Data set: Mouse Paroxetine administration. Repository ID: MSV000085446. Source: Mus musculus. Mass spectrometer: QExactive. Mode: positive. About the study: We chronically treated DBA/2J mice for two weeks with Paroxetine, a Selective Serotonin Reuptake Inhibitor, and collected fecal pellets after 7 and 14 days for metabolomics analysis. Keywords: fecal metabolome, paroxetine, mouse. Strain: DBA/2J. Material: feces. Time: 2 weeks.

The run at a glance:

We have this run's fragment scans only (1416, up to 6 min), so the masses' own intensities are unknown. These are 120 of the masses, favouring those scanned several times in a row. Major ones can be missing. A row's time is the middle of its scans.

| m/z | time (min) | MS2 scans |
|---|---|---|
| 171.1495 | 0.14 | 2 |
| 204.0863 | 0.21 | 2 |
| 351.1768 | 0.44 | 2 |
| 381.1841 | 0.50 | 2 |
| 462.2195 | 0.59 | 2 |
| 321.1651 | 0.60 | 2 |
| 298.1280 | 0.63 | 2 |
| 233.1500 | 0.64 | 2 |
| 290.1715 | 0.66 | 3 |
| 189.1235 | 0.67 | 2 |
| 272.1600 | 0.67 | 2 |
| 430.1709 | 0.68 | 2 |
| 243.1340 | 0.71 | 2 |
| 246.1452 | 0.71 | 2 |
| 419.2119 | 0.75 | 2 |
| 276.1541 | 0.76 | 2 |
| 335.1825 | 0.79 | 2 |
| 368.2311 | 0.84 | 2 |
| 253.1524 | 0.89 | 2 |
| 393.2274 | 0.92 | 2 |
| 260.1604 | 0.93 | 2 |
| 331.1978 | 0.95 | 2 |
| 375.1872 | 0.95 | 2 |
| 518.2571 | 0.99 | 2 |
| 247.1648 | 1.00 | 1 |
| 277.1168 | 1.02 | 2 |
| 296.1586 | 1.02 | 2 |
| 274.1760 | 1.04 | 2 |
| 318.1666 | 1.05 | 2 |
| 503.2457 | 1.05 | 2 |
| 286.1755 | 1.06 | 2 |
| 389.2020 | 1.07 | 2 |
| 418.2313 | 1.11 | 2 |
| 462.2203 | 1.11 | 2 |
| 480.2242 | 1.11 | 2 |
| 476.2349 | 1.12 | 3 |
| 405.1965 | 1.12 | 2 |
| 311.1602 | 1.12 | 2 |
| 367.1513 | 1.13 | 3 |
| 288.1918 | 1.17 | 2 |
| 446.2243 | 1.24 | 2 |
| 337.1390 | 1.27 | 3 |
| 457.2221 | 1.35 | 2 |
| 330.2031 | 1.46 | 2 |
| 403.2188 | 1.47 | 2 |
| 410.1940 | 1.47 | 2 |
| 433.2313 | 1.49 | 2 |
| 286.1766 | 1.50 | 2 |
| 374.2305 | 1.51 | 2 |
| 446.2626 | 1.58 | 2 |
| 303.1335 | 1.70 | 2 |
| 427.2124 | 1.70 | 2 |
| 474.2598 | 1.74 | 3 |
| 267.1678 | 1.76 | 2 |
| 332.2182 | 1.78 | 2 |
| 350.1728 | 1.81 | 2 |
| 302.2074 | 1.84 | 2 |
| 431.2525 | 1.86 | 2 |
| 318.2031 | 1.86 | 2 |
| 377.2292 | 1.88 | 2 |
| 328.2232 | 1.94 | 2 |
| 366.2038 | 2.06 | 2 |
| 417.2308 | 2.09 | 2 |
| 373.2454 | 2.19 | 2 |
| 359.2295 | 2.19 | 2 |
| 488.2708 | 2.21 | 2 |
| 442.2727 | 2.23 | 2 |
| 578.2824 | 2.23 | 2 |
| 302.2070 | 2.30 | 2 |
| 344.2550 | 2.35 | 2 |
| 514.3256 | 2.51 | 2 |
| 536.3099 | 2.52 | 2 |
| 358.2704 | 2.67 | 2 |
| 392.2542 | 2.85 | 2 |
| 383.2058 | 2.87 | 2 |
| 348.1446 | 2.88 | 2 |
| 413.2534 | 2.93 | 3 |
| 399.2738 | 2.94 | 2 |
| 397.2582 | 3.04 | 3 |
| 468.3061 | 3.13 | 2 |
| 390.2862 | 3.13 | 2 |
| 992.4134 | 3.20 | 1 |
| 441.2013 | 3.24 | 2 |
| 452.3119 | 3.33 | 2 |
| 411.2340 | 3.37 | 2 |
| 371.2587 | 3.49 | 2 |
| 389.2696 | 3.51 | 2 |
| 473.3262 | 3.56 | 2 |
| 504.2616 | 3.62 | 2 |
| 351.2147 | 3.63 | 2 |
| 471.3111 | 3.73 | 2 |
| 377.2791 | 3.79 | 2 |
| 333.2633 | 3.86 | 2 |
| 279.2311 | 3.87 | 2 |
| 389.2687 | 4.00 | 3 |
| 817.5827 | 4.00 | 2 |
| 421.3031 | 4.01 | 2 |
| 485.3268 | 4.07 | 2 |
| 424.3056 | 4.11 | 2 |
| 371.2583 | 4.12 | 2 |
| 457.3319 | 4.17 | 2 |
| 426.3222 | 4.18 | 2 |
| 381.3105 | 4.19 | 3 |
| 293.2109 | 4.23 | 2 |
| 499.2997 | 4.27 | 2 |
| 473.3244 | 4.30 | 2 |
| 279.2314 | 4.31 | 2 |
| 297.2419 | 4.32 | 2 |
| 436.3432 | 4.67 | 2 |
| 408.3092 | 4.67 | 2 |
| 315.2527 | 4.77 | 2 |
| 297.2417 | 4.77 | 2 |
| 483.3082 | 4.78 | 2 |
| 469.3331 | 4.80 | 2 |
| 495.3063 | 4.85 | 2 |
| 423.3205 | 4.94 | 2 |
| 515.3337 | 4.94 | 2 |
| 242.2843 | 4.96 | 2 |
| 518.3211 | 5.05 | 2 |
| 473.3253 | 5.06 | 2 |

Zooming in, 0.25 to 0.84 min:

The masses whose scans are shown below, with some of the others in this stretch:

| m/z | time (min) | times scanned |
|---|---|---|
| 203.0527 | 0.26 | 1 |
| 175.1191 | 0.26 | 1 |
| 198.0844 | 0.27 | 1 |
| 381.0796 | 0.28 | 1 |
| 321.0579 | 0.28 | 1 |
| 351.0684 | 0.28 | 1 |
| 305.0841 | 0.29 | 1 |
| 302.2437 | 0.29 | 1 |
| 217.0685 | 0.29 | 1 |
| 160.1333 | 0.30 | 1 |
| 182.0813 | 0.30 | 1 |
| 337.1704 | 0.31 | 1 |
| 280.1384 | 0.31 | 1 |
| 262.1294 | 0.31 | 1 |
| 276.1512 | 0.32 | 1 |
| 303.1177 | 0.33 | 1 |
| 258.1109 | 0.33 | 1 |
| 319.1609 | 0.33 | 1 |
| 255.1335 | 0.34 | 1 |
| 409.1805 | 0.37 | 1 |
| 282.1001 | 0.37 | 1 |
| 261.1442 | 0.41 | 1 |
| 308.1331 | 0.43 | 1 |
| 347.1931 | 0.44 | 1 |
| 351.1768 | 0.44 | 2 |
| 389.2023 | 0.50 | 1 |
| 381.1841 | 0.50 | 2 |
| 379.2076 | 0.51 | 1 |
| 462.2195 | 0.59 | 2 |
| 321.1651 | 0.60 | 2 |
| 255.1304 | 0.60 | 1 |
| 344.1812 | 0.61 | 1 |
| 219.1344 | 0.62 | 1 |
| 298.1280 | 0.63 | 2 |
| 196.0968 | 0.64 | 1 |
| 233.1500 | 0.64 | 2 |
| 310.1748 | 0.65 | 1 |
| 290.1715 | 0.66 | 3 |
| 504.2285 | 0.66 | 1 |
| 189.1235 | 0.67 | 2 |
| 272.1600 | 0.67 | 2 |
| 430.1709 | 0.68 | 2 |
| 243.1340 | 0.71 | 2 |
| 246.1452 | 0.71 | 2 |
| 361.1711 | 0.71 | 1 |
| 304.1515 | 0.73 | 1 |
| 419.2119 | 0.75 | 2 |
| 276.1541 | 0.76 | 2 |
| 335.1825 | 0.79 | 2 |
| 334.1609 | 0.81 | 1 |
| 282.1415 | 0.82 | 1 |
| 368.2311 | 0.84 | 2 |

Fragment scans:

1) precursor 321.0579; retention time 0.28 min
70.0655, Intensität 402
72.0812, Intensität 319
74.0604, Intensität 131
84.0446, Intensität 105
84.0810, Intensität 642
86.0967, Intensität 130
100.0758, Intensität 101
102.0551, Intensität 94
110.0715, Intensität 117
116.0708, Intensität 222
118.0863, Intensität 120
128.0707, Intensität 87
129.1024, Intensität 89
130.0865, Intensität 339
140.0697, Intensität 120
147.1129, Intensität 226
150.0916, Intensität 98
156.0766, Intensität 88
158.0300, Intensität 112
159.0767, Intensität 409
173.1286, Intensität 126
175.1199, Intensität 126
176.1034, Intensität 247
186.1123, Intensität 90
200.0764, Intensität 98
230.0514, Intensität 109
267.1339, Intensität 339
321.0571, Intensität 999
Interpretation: By mass alone: 156.0766 C6H10N3O2+, 118.0863 C5H12NO2+, 116.0708 C5H10NO2+, 102.0551 C4H8NO2+, 86.0967 C5H12N+, 84.0810 C5H10N+, 84.0446 C4H6NO+, 74.0604 C3H8NO+, 72.0812 C4H10N+, 70.0655 C4H8N+. Commonly read as 86.0967 (leucine or isoleucine immonium), 84.0810 (lysine or pipecolate immonium), 84.0446 (glutamate or glutamine fragment), though other structures fit.

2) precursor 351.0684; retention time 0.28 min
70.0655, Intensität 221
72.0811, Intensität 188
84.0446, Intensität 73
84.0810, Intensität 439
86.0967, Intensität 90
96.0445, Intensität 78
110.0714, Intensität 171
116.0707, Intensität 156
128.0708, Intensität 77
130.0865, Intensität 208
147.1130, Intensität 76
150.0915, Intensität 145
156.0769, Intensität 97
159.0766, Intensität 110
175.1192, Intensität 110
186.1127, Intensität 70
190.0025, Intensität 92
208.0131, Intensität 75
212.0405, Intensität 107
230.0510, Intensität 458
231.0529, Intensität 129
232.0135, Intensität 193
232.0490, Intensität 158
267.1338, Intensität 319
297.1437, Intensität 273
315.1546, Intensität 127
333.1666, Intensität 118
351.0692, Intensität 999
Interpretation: By mass alone: 159.0766 C6H11N2O3+, 116.0707 C5H10NO2+, 86.0967 C5H12N+, 84.0810 C5H10N+, 84.0446 C4H6NO+, 72.0811 C4H10N+, 70.0655 C4H8N+. Commonly read as 86.0967 (leucine or isoleucine immonium), 84.0810 (lysine or pipecolate immonium), 84.0446 (glutamate or glutamine fragment), though other structures fit.

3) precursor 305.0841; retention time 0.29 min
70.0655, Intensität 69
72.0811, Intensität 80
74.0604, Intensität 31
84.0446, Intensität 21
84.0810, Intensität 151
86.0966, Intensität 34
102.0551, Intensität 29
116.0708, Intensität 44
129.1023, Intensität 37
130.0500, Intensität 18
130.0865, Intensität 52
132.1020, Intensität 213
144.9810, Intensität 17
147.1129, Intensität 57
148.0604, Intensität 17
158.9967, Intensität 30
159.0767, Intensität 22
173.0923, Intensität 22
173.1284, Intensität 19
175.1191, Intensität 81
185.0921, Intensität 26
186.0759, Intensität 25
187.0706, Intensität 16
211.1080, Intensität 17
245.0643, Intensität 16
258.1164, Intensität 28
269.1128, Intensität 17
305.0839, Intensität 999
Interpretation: By mass alone: 130.0500 C5H8NO3+, 116.0708 C5H10NO2+, 102.0551 C4H8NO2+, 86.0966 C5H12N+, 84.0810 C5H10N+, 84.0446 C4H6NO+, 74.0604 C3H8NO+, 72.0811 C4H10N+, 70.0655 C4H8N+. Commonly read as 86.0966 (leucine or isoleucine immonium), 84.0810 (lysine or pipecolate immonium), 70.0655 (proline immonium), though other structures fit.

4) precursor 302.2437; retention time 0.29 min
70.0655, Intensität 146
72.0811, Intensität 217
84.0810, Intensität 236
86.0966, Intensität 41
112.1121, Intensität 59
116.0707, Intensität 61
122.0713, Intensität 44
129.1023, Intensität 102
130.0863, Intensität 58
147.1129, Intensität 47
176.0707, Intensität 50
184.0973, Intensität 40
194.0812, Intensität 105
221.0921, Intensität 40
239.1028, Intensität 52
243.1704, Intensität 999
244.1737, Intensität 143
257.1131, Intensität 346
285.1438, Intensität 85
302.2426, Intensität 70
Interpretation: Best ion formula, uncertain: C15H32N3O3+. This scan alone may not settle the call.
Fragment ions:
  302.2426 = precursor
  243.1704 = C12H23N2O3+
  147.1129 = C6H15N2O2+
  130.0863 = C6H12NO2+
  129.1023 = C6H13N2O+
  122.0713 = C6H8N3+
  116.0707 = C5H10NO2+
  112.1121 = C7H14N+
  86.0966 = C5H12N+
  84.0810 = C5H10N+
  72.0811 = C4H10N+
  70.0655 = C4H8N+

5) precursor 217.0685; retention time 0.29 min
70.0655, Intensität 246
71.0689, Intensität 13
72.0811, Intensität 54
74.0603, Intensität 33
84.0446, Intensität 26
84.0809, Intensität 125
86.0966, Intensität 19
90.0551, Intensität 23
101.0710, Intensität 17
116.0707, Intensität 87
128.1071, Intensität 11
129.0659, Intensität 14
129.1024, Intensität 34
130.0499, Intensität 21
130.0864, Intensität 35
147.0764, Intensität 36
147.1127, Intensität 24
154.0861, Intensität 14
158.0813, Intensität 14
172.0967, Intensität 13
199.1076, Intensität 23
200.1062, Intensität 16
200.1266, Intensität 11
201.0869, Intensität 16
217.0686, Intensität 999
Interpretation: By mass alone: 147.0764 C5H11N2O3+, 101.0710 C4H9N2O+, 84.0446 C4H6NO+, 74.0603 C3H8NO+, 70.0655 C4H8N+. Commonly read as 70.0655 (proline immonium), though other structures fit.

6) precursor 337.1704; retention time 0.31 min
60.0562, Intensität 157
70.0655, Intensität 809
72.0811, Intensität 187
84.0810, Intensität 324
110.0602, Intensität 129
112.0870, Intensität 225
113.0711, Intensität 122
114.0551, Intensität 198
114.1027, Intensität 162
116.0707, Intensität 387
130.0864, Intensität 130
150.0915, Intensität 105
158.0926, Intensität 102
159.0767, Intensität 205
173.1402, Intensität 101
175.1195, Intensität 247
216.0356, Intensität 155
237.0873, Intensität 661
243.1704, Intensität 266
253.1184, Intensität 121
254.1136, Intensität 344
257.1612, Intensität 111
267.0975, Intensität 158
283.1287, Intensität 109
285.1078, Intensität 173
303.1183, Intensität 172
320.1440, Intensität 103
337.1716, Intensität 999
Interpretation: Best ion formula, uncertain: C12H25N4O7+. This scan alone may not settle the call.
Fragment ions:
  337.1716 = precursor
  320.1440 = C12H22N3O7+
  257.1612 = C11H21N4O3+
  254.1136 = C11H16N3O4+
  237.0873 = C11H13N2O4+
  175.1195 = C6H15N4O2+
  173.1402 = C7H17N4O+
  159.0767 = C6H11N2O3+
  158.0926 = C6H12N3O2+
  150.0915 = C9H12NO+
  130.0864 = C6H12NO2+
  116.0707 = C5H10NO2+
  114.1027 = C5H12N3+
  114.0551 = C5H8NO2+
  113.0711 = C5H9N2O+
  112.0870 = C5H10N3+
  110.0602 = C6H8NO+
  84.0810 = C5H10N+
  72.0811 = C4H10N+
  70.0655 = C4H8N+

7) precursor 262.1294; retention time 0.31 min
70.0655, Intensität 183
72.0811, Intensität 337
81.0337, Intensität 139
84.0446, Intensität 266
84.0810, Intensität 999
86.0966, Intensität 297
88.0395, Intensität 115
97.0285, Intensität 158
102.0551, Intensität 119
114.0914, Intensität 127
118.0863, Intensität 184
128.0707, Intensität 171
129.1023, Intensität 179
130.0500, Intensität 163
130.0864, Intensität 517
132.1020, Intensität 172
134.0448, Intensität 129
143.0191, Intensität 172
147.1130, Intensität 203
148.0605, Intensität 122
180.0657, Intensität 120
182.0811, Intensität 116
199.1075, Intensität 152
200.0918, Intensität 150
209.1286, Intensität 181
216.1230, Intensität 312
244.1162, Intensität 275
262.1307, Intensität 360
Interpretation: Ion formula C11H20NO6+; adduct and structure open. Class: Carboxylic acids and derivatives. This scan alone may not settle the call.
Structure candidates for C11H21NO7 [M+H-H2O]+, most likely first:
  0.05 CC(C)C(NCC(=O)C(O)C(O)C(O)CO)C(=O)O
  0.04 Fructosyl valine, CC(C)C(NC1(CO)OC(CO)C(O)C1O)C(=O)O
  0.04 N-(1-Deoxy-1-fructosyl)valine, CC(C)C(NCC1(O)OC(CO)C(O)C1O)C(=O)O
  0.87 not listed
Fragment ions:
  262.1307 = precursor
  216.1230 = C10H18NO4+
  200.0918 = C9H14NO4+
  182.0811 = C9H12NO3+
  180.0657 = C9H10NO3+
  148.0605 = C5H10NO4+
  134.0448 = C4H8NO4+
  132.1020 = C6H14NO2+
  130.0864 = C6H12NO2+
  130.0500 = C5H8NO3+
  128.0707 = C6H10NO2+
  118.0863 = C5H12NO2+
  114.0914 = C6H12NO+
  102.0551 = C4H8NO2+
  97.0285 = C5H5O2+
  88.0395 = C3H6NO2+
  86.0966 = C5H12N+
  84.0810 = C5H10N+
  84.0446 = C4H6NO+
  81.0337 = C5H5O+
  72.0811 = C4H10N+
  70.0655 = C4H8N+

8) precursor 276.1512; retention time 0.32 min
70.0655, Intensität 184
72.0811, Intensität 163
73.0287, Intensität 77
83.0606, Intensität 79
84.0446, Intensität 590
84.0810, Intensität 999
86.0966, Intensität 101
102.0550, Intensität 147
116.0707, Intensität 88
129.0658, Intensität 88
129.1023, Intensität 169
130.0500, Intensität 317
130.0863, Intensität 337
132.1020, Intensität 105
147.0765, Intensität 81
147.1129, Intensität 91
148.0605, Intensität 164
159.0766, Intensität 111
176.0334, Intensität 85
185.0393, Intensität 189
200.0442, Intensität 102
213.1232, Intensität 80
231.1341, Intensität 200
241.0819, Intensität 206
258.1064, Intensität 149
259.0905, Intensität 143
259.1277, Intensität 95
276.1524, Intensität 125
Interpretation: By mass alone: 147.1129 C6H15N2O2+, 86.0966 C5H12N+, 84.0810 C5H10N+, 83.0606 C4H7N2+, 73.0287 C3H5O2+, 72.0811 C4H10N+, 70.0655 C4H8N+. Commonly read as 84.0810 (lysine or pipecolate immonium), 70.0655 (proline immonium), though other structures fit.

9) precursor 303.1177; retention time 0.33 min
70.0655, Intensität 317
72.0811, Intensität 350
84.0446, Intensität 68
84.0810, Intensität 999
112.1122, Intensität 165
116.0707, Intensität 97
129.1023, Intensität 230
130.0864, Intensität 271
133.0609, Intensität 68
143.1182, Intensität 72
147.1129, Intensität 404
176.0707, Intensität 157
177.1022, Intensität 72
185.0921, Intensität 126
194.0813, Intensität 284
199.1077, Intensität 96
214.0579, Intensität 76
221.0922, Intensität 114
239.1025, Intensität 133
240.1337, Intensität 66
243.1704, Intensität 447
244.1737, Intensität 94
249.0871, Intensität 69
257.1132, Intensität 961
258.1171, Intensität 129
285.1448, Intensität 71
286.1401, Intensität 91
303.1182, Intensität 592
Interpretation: Ion C12H19N2O7+, likely [M+H]+ of C12H18N2O7; structure open. Class: Carboxylic acids and derivatives.
Fragment ions:
  303.1182 = precursor
  257.1132 = C11H17N2O5+
  249.0871 = C12H13N2O4+
  239.1025 = C11H15N2O4+
  221.0922 = C11H13N2O3+
  199.1077 = C9H15N2O3+
  194.0813 = C10H12NO3+
  185.0921 = C8H13N2O3+
  177.1022 = C10H13N2O+
  176.0707 = C10H10NO2+
  147.1129 = C6H15N2O2+
  143.1182 = C7H15N2O+
  133.0609 = C4H9N2O3+
  130.0864 = C6H12NO2+
  129.1023 = C6H13N2O+
  116.0707 = C5H10NO2+
  112.1122 = C7H14N+
  84.0810 = C5H10N+
  84.0446 = C4H6NO+
  72.0811 = C4H10N+
  70.0655 = C4H8N+

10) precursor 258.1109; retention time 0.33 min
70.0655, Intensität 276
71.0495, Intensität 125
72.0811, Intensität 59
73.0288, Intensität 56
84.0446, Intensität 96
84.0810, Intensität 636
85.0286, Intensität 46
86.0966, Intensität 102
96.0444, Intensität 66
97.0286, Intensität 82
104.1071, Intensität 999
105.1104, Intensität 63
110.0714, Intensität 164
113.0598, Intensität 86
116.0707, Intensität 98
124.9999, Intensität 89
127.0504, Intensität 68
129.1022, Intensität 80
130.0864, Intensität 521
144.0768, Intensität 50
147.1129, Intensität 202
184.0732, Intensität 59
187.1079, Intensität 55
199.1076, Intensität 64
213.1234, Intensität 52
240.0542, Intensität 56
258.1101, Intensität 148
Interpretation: Best ion formula, uncertain: C8H21NO6P+. This scan alone may not settle the call.
Fragment ions:
  258.1101 = precursor
  184.0732 = C5H15NO4P+
  130.0864 = C6H12NO2+
  124.9999 = C2H6O4P+
  116.0707 = C5H10NO2+
  113.0598 = C6H9O2+
  104.1071 = C5H14NO+
  97.0286 = C5H5O2+
  96.0444 = C5H6NO+
  86.0966 = C5H12N+
  85.0286 = C4H5O2+
  84.0810 = C5H10N+
  84.0446 = C4H6NO+
  73.0288 = C3H5O2+
  72.0811 = C4H10N+
  71.0495 = C4H7O+
  70.0655 = C4H8N+

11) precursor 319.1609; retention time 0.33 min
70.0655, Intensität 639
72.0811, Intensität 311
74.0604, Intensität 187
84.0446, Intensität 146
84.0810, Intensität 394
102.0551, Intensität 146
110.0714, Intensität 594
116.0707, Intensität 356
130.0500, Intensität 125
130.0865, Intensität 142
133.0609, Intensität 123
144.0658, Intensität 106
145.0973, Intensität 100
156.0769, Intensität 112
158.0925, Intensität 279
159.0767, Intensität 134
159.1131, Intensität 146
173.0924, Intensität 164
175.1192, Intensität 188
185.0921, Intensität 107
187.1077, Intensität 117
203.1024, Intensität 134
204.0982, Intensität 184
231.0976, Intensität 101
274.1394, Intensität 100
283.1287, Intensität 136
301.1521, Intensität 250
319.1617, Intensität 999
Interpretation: Best ion formula, uncertain: C12H23N4O6+. This scan alone may not settle the call.
Fragment ions:
  319.1617 = precursor
  301.1521 = C12H21N4O5+
  274.1394 = C11H20N3O5+
  231.0976 = C9H15N2O5+
  204.0982 = C7H14N3O4+
  203.1024 = C8H15N2O4+
  187.1077 = C8H15N2O3+
  185.0921 = C8H13N2O3+
  175.1192 = C6H15N4O2+
  173.0924 = C7H13N2O3+
  159.1131 = C7H15N2O2+
  159.0767 = C6H11N2O3+
  158.0925 = C6H12N3O2+
  156.0769 = C6H10N3O2+
  145.0973 = C6H13N2O2+
  144.0658 = C6H10NO3+
  133.0609 = C4H9N2O3+
  130.0865 = C6H12NO2+
  130.0500 = C5H8NO3+
  116.0707 = C5H10NO2+
  110.0714 = C5H8N3+
  102.0551 = C4H8NO2+
  84.0810 = C5H10N+
  84.0446 = C4H6NO+
  74.0604 = C3H8NO+
  72.0811 = C4H10N+
  70.0655 = C4H8N+

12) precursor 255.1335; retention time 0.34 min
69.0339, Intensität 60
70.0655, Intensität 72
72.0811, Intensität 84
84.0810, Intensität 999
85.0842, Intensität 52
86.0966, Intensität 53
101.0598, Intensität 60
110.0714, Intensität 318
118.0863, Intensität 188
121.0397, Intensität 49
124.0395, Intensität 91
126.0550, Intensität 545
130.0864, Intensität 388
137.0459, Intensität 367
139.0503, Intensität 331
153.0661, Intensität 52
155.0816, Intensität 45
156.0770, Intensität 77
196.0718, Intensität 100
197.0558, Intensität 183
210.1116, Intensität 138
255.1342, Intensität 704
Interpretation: Ion C12H19N2O4+, likely [M+H]+ of C12H18N2O4; structure open. Class: Carboxylic acids and derivatives. This scan alone may not settle the call.
Structure candidates for C12H18N2O4 [M+H]+, most likely first:
  0.11 Pyridosine, Cc1cc(=O)c(O)cn1CCCCC(N)C(=O)O
  0.04 Furosine, NC(CCCCNCC(=O)c1ccco1)C(=O)O
  0.85 not listed
Fragment ions:
  255.1342 = precursor
  210.1116 = C11H16NO3+
  197.0558 = C8H9N2O4+
  155.0816 = C7H11N2O2+
  153.0661 = C7H9N2O2+
  139.0503 = C6H7N2O2+
  130.0864 = C6H12NO2+
  126.0550 = C6H8NO2+
  124.0395 = C6H6NO2+
  121.0397 = C6H5N2O+
  118.0863 = C5H12NO2+
  101.0598 = C5H9O2+
  86.0966 = C5H12N+
  84.0810 = C5H10N+
  72.0811 = C4H10N+
  70.0655 = C4H8N+
  69.0339 = C4H5O+

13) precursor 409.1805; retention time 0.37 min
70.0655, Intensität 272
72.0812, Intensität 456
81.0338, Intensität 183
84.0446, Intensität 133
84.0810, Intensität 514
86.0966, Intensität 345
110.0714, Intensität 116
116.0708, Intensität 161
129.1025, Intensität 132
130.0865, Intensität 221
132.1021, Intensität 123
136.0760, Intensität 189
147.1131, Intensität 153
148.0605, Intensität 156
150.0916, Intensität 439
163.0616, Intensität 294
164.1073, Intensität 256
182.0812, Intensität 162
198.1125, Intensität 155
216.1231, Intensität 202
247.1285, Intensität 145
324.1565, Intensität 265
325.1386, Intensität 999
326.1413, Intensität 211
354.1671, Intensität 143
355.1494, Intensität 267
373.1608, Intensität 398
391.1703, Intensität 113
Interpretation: Ion C16H29N2O10+, likely [M+H]+ of C16H28N2O10; structure open. Class: Carboxylic acids and derivatives.
Structure candidates for C16H28N2O10 [M+H]+, most likely first:
  0.34 N-(1-deoxyfructos-1-yl)-isoleucyl-aspartate, CCC(C)C(NCC1(O)OCC(O)C(O)C1O)C(=O)NC(CC(=O)O)C(=O)O
  0.05 N-(1-deoxyfructos-1-yl)-valyl-glutamate, CC(C)C(NCC1(O)OCC(O)C(O)C1O)C(=O)NC(CCC(=O)O)C(=O)O
  0.04 CC(C)CC(NCC(=O)C(O)C(O)C(O)CO)C(=O)NC(CC(=O)O)C(=O)O (in silico)
  0.57 not listed
Fragment ions:
  391.1703 = C16H27N2O9+
  373.1608 = C16H25N2O8+
  355.1494 = C16H23N2O7+
  325.1386 = C15H21N2O6+
  247.1285 = C10H19N2O5+
  216.1231 = C10H18NO4+
  198.1125 = C10H16NO3+
  182.0812 = C9H12NO3+
  164.1073 = C10H14NO+
  150.0916 = C9H12NO+
  148.0605 = C5H10NO4+
  147.1131 = C6H15N2O2+
  136.0760 = C8H10NO+
  132.1021 = C6H14NO2+
  130.0865 = C6H12NO2+
  129.1025 = C6H13N2O+
  116.0708 = C5H10NO2+
  86.0966 = C5H12N+
  84.0810 = C5H10N+
  84.0446 = C4H6NO+
  81.0338 = C5H5O+
  72.0812 = C4H10N+
  70.0655 = C4H8N+

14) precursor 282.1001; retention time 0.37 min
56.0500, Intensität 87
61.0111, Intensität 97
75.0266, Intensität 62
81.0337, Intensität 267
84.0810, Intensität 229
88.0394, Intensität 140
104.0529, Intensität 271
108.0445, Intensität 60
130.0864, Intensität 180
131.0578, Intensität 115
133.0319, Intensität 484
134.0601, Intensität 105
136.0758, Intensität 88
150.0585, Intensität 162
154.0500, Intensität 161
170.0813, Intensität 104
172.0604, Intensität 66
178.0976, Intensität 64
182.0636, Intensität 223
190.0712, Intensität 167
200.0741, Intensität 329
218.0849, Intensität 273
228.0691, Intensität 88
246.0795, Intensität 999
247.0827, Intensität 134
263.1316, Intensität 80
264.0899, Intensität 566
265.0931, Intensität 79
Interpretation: Ion C10H20NO6S+, likely [M+H]+ of C10H19NO6S; structure open.
Structure candidates for C10H19NO6S [M+H]+, most likely first:
  0.12 CSCCC(NCC(=O)C(O)C(O)CO)C(=O)O
  0.88 not listed
Fragment ions:
  264.0899 = C10H18NO5S+
  246.0795 = C10H16NO4S+
  228.0691 = C10H14NO3S+
  218.0849 = C9H16NO3S+
  200.0741 = C9H14NO2S+
  190.0712 = C7H12NO5+
  182.0636 = C9H12NOS+
  172.0604 = C7H10NO4+
  170.0813 = C8H12NO3+
  154.0500 = C7H8NO3+
  150.0585 = C5H12NO2S+
  136.0758 = C8H10NO+
  134.0601 = C8H8NO+
  133.0319 = C5H9O2S+
  130.0864 = C6H12NO2+
  108.0445 = C6H6NO+
  104.0529 = C4H10NS+
  88.0394 = C3H6NO2+
  84.0810 = C5H10N+
  81.0337 = C5H5O+
  75.0266 = C3H7S+
  61.0111 = C2H5S+
  56.0500 = C3H6N+

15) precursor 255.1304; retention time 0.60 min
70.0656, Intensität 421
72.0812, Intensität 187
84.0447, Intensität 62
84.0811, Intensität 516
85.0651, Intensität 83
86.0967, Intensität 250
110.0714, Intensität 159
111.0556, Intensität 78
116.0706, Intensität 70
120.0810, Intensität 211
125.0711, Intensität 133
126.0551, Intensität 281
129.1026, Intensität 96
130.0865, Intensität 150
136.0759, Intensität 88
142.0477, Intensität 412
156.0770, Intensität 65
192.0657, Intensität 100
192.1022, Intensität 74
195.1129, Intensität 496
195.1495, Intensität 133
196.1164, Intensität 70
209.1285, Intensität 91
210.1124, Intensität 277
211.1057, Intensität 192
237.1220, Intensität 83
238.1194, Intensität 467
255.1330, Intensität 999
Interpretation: Ion C10H20N2NaO4+, likely [M+Na]+ of C10H20N2O4; structure open. Class: Carboxylic acids and derivatives.
Fragment ions:
  255.1330 = precursor
  237.1220 = C10H18N2NaO3+
  211.1057 = C8H16N2NaO3+
  195.1129 = C10H15N2O2+
  142.0477 = C4H9NNaO3+
  136.0759 = C8H10NO+
  130.0865 = C6H12NO2+
  129.1026 = C6H13N2O+
  126.0551 = C6H8NO2+
  125.0711 = C6H9N2O+
  116.0706 = C5H10NO2+
  111.0556 = C5H7N2O+
  86.0967 = C5H12N+
  85.0651 = C5H9O+
  84.0811 = C5H10N+
  84.0447 = C4H6NO+
  72.0812 = C4H10N+
  70.0656 = C4H8N+

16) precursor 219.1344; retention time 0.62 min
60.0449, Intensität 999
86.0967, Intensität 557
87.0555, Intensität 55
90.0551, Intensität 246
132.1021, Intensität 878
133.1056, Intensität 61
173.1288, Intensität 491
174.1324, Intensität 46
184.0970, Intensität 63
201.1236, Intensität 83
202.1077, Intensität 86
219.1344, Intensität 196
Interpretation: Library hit: Serylleucine; C9H18N2O4; [M+H]+; CC(C)CC(NC(=O)C(N)CO)C(=O)O. Regioisomers cannot be ruled out by MS2.
Fragment ions:
  219.1344 = precursor
  202.1077 = C9H16NO4+
  201.1236 = C9H17N2O3+
  184.0970 = C9H14NO3+
  173.1288 = C8H17N2O2+
  132.1021 = C6H14NO2+
  90.0551 = C3H8NO2+
  87.0555 = C3H7N2O+
  86.0967 = C5H12N+
  60.0449 = C2H6NO+

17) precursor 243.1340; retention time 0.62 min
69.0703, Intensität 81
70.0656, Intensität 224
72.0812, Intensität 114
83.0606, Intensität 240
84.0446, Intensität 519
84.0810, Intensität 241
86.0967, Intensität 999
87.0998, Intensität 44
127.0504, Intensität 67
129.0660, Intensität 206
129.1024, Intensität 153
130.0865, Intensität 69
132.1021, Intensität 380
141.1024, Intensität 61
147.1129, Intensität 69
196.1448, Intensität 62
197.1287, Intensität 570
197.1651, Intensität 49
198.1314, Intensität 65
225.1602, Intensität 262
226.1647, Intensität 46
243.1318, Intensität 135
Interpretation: Ion formula C11H19N2O4+; adduct and structure open. Class: Carboxylic acids and derivatives.
Fragment ions:
  243.1318 = precursor
  197.1287 = C10H17N2O2+
  147.1129 = C6H15N2O2+
  141.1024 = C7H13N2O+
  132.1021 = C6H14NO2+
  130.0865 = C6H12NO2+
  129.1024 = C6H13N2O+
  129.0660 = C5H9N2O2+
  127.0504 = C5H7N2O2+
  86.0967 = C5H12N+
  84.0810 = C5H10N+
  84.0446 = C4H6NO+
  83.0606 = C4H7N2+
  72.0812 = C4H10N+
  70.0656 = C4H8N+
  69.0703 = C5H9+

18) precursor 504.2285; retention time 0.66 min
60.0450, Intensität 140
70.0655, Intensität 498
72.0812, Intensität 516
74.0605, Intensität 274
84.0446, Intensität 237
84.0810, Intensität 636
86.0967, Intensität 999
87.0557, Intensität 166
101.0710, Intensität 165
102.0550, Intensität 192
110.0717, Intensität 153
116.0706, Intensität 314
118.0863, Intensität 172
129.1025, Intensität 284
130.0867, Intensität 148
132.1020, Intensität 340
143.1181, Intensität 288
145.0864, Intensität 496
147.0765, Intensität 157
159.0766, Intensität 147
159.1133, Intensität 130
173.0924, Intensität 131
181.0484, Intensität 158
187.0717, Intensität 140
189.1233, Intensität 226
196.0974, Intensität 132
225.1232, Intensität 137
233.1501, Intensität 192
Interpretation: Best ion formula, uncertain: C20H34N5O10+. This scan alone may not settle the call.
Fragment ions:
  233.1501 = C10H21N2O4+
  225.1232 = C11H17N2O3+
  196.0974 = C10H14NO3+
  189.1233 = C8H17N2O3+
  187.0717 = C7H11N2O4+
  181.0484 = C7H7N3O3+•
  173.0924 = C7H13N2O3+
  159.1133 = C7H15N2O2+
  159.0766 = C6H11N2O3+
  147.0765 = C5H11N2O3+
  145.0864 = C7H13O3+
  143.1181 = C7H15N2O+
  132.1020 = C6H14NO2+
  130.0867 = C6H12NO2+
  129.1025 = C6H13N2O+
  118.0863 = C5H12NO2+
  116.0706 = C5H10NO2+
  110.0717 = C5H8N3+
  102.0550 = C4H8NO2+
  101.0710 = C4H9N2O+
  87.0557 = C3H7N2O+
  86.0967 = C5H12N+
  84.0810 = C5H10N+
  84.0446 = C4H6NO+
  74.0605 = C3H8NO+
  72.0812 = C4H10N+
  70.0655 = C4H8N+
  60.0450 = C2H6NO+

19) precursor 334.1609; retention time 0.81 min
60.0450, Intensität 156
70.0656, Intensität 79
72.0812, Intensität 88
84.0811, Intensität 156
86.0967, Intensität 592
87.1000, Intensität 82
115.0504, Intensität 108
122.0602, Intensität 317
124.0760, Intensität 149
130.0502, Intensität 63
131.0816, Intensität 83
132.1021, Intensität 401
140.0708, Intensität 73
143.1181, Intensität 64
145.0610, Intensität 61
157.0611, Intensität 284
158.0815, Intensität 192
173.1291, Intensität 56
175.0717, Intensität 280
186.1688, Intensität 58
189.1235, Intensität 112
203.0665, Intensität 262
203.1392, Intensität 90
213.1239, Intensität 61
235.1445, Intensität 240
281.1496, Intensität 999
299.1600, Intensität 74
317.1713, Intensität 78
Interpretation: Ion formula C13H24N3O7+; adduct and structure open.
Fragment ions:
  213.1239 = C10H17N2O3+
  203.1392 = C9H19N2O3+
  203.0665 = C7H11N2O5+
  189.1235 = C8H17N2O3+
  175.0717 = C6H11N2O4+
  173.1291 = C8H17N2O2+
  158.0815 = C7H12NO3+
  157.0611 = C6H9N2O3+
  145.0610 = C5H9N2O3+
  143.1181 = C7H15N2O+
  140.0708 = C7H10NO2+
  132.1021 = C6H14NO2+
  131.0816 = C5H11N2O2+
  130.0502 = C5H8NO3+
  124.0760 = C7H10NO+
  122.0602 = C7H8NO+
  115.0504 = C4H7N2O2+
  86.0967 = C5H12N+
  84.0811 = C5H10N+
  72.0812 = C4H10N+
  70.0656 = C4H8N+
  60.0450 = C2H6NO+

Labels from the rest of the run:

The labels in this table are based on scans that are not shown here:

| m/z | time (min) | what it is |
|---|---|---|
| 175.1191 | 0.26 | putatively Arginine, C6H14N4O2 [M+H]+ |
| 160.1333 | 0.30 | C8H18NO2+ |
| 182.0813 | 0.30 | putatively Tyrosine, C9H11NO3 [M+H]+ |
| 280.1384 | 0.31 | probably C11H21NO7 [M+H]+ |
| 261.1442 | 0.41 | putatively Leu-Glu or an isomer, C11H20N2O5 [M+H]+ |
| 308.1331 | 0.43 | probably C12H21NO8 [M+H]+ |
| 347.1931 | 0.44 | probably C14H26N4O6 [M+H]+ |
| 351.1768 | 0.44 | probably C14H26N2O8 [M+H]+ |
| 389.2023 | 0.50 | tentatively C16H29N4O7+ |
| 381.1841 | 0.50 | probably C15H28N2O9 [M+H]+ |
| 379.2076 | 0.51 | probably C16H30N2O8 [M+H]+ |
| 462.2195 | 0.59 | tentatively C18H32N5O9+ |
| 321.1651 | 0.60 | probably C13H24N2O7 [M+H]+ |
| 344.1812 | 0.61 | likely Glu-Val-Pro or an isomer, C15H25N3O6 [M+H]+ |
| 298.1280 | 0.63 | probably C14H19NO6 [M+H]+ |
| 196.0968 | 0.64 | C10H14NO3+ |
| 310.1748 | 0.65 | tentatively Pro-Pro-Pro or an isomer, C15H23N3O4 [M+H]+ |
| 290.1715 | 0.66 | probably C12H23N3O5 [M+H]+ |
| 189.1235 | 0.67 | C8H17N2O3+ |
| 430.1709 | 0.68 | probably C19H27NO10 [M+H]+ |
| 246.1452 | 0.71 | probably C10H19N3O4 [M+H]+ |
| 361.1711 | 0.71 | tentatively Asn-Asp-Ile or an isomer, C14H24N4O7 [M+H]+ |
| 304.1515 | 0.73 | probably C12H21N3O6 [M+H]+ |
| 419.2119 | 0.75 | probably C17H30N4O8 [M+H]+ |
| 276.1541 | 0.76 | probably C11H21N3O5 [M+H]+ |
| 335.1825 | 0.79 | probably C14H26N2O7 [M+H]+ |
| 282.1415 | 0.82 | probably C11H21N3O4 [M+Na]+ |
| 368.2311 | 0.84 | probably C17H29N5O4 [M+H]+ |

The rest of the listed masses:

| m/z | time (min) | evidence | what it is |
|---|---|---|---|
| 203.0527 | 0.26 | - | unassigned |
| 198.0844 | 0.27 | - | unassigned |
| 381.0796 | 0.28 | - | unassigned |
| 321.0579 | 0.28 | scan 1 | unassigned |
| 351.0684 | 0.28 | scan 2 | unassigned |
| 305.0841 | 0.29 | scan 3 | unassigned |
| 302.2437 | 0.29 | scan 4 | tentatively C15H32N3O3+ |
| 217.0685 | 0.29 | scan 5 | unassigned |
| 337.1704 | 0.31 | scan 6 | tentatively C12H25N4O7+ |
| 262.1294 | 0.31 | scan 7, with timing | probably [M+H-H2O]+ of the molecule that gives 280.1384 (C11H21NO7) |
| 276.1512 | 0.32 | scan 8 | unassigned |
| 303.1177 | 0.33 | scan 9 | probably C12H18N2O7 [M+H]+ |
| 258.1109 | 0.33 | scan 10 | tentatively C8H21NO6P+ |
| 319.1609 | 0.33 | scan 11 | tentatively C12H23N4O6+ |
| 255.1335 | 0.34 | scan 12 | probably C12H18N2O4 [M+H]+ |
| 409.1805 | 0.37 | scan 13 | probably C16H28N2O10 [M+H]+ |
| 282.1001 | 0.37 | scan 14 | probably C10H19NO6S [M+H]+ |
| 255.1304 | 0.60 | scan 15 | probably C10H20N2O4 [M+Na]+ |
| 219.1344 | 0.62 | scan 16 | putatively Serylleucine or an isomer, C9H18N2O4 [M+H]+ |
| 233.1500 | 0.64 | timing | probably [M+H]+ of the molecule that gives 255.1304 (C10H20N2O4) |
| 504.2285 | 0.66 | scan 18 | tentatively C20H34N5O10+ |
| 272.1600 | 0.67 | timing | probably [M+H-H2O]+ of the molecule that gives 290.1715 (C12H23N3O5) |
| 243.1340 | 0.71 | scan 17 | C11H19N2O4+ |
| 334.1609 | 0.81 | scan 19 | C13H24N3O7+ |

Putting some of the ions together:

- At 0.31 min, 2 masses probably come from one molecule, C11H21NO7: 280.1384 [M+H]+ and 262.1294 [M+H-H2O]+.
- At 0.60 min, 2 masses probably come from one molecule, C10H20N2O4: 255.1304 [M+Na]+ and 233.1500 [M+H]+.
- At 0.66 min, 2 masses probably come from one molecule, C12H23N3O5: 290.1715 [M+H]+ and 272.1600 [M+H-H2O]+.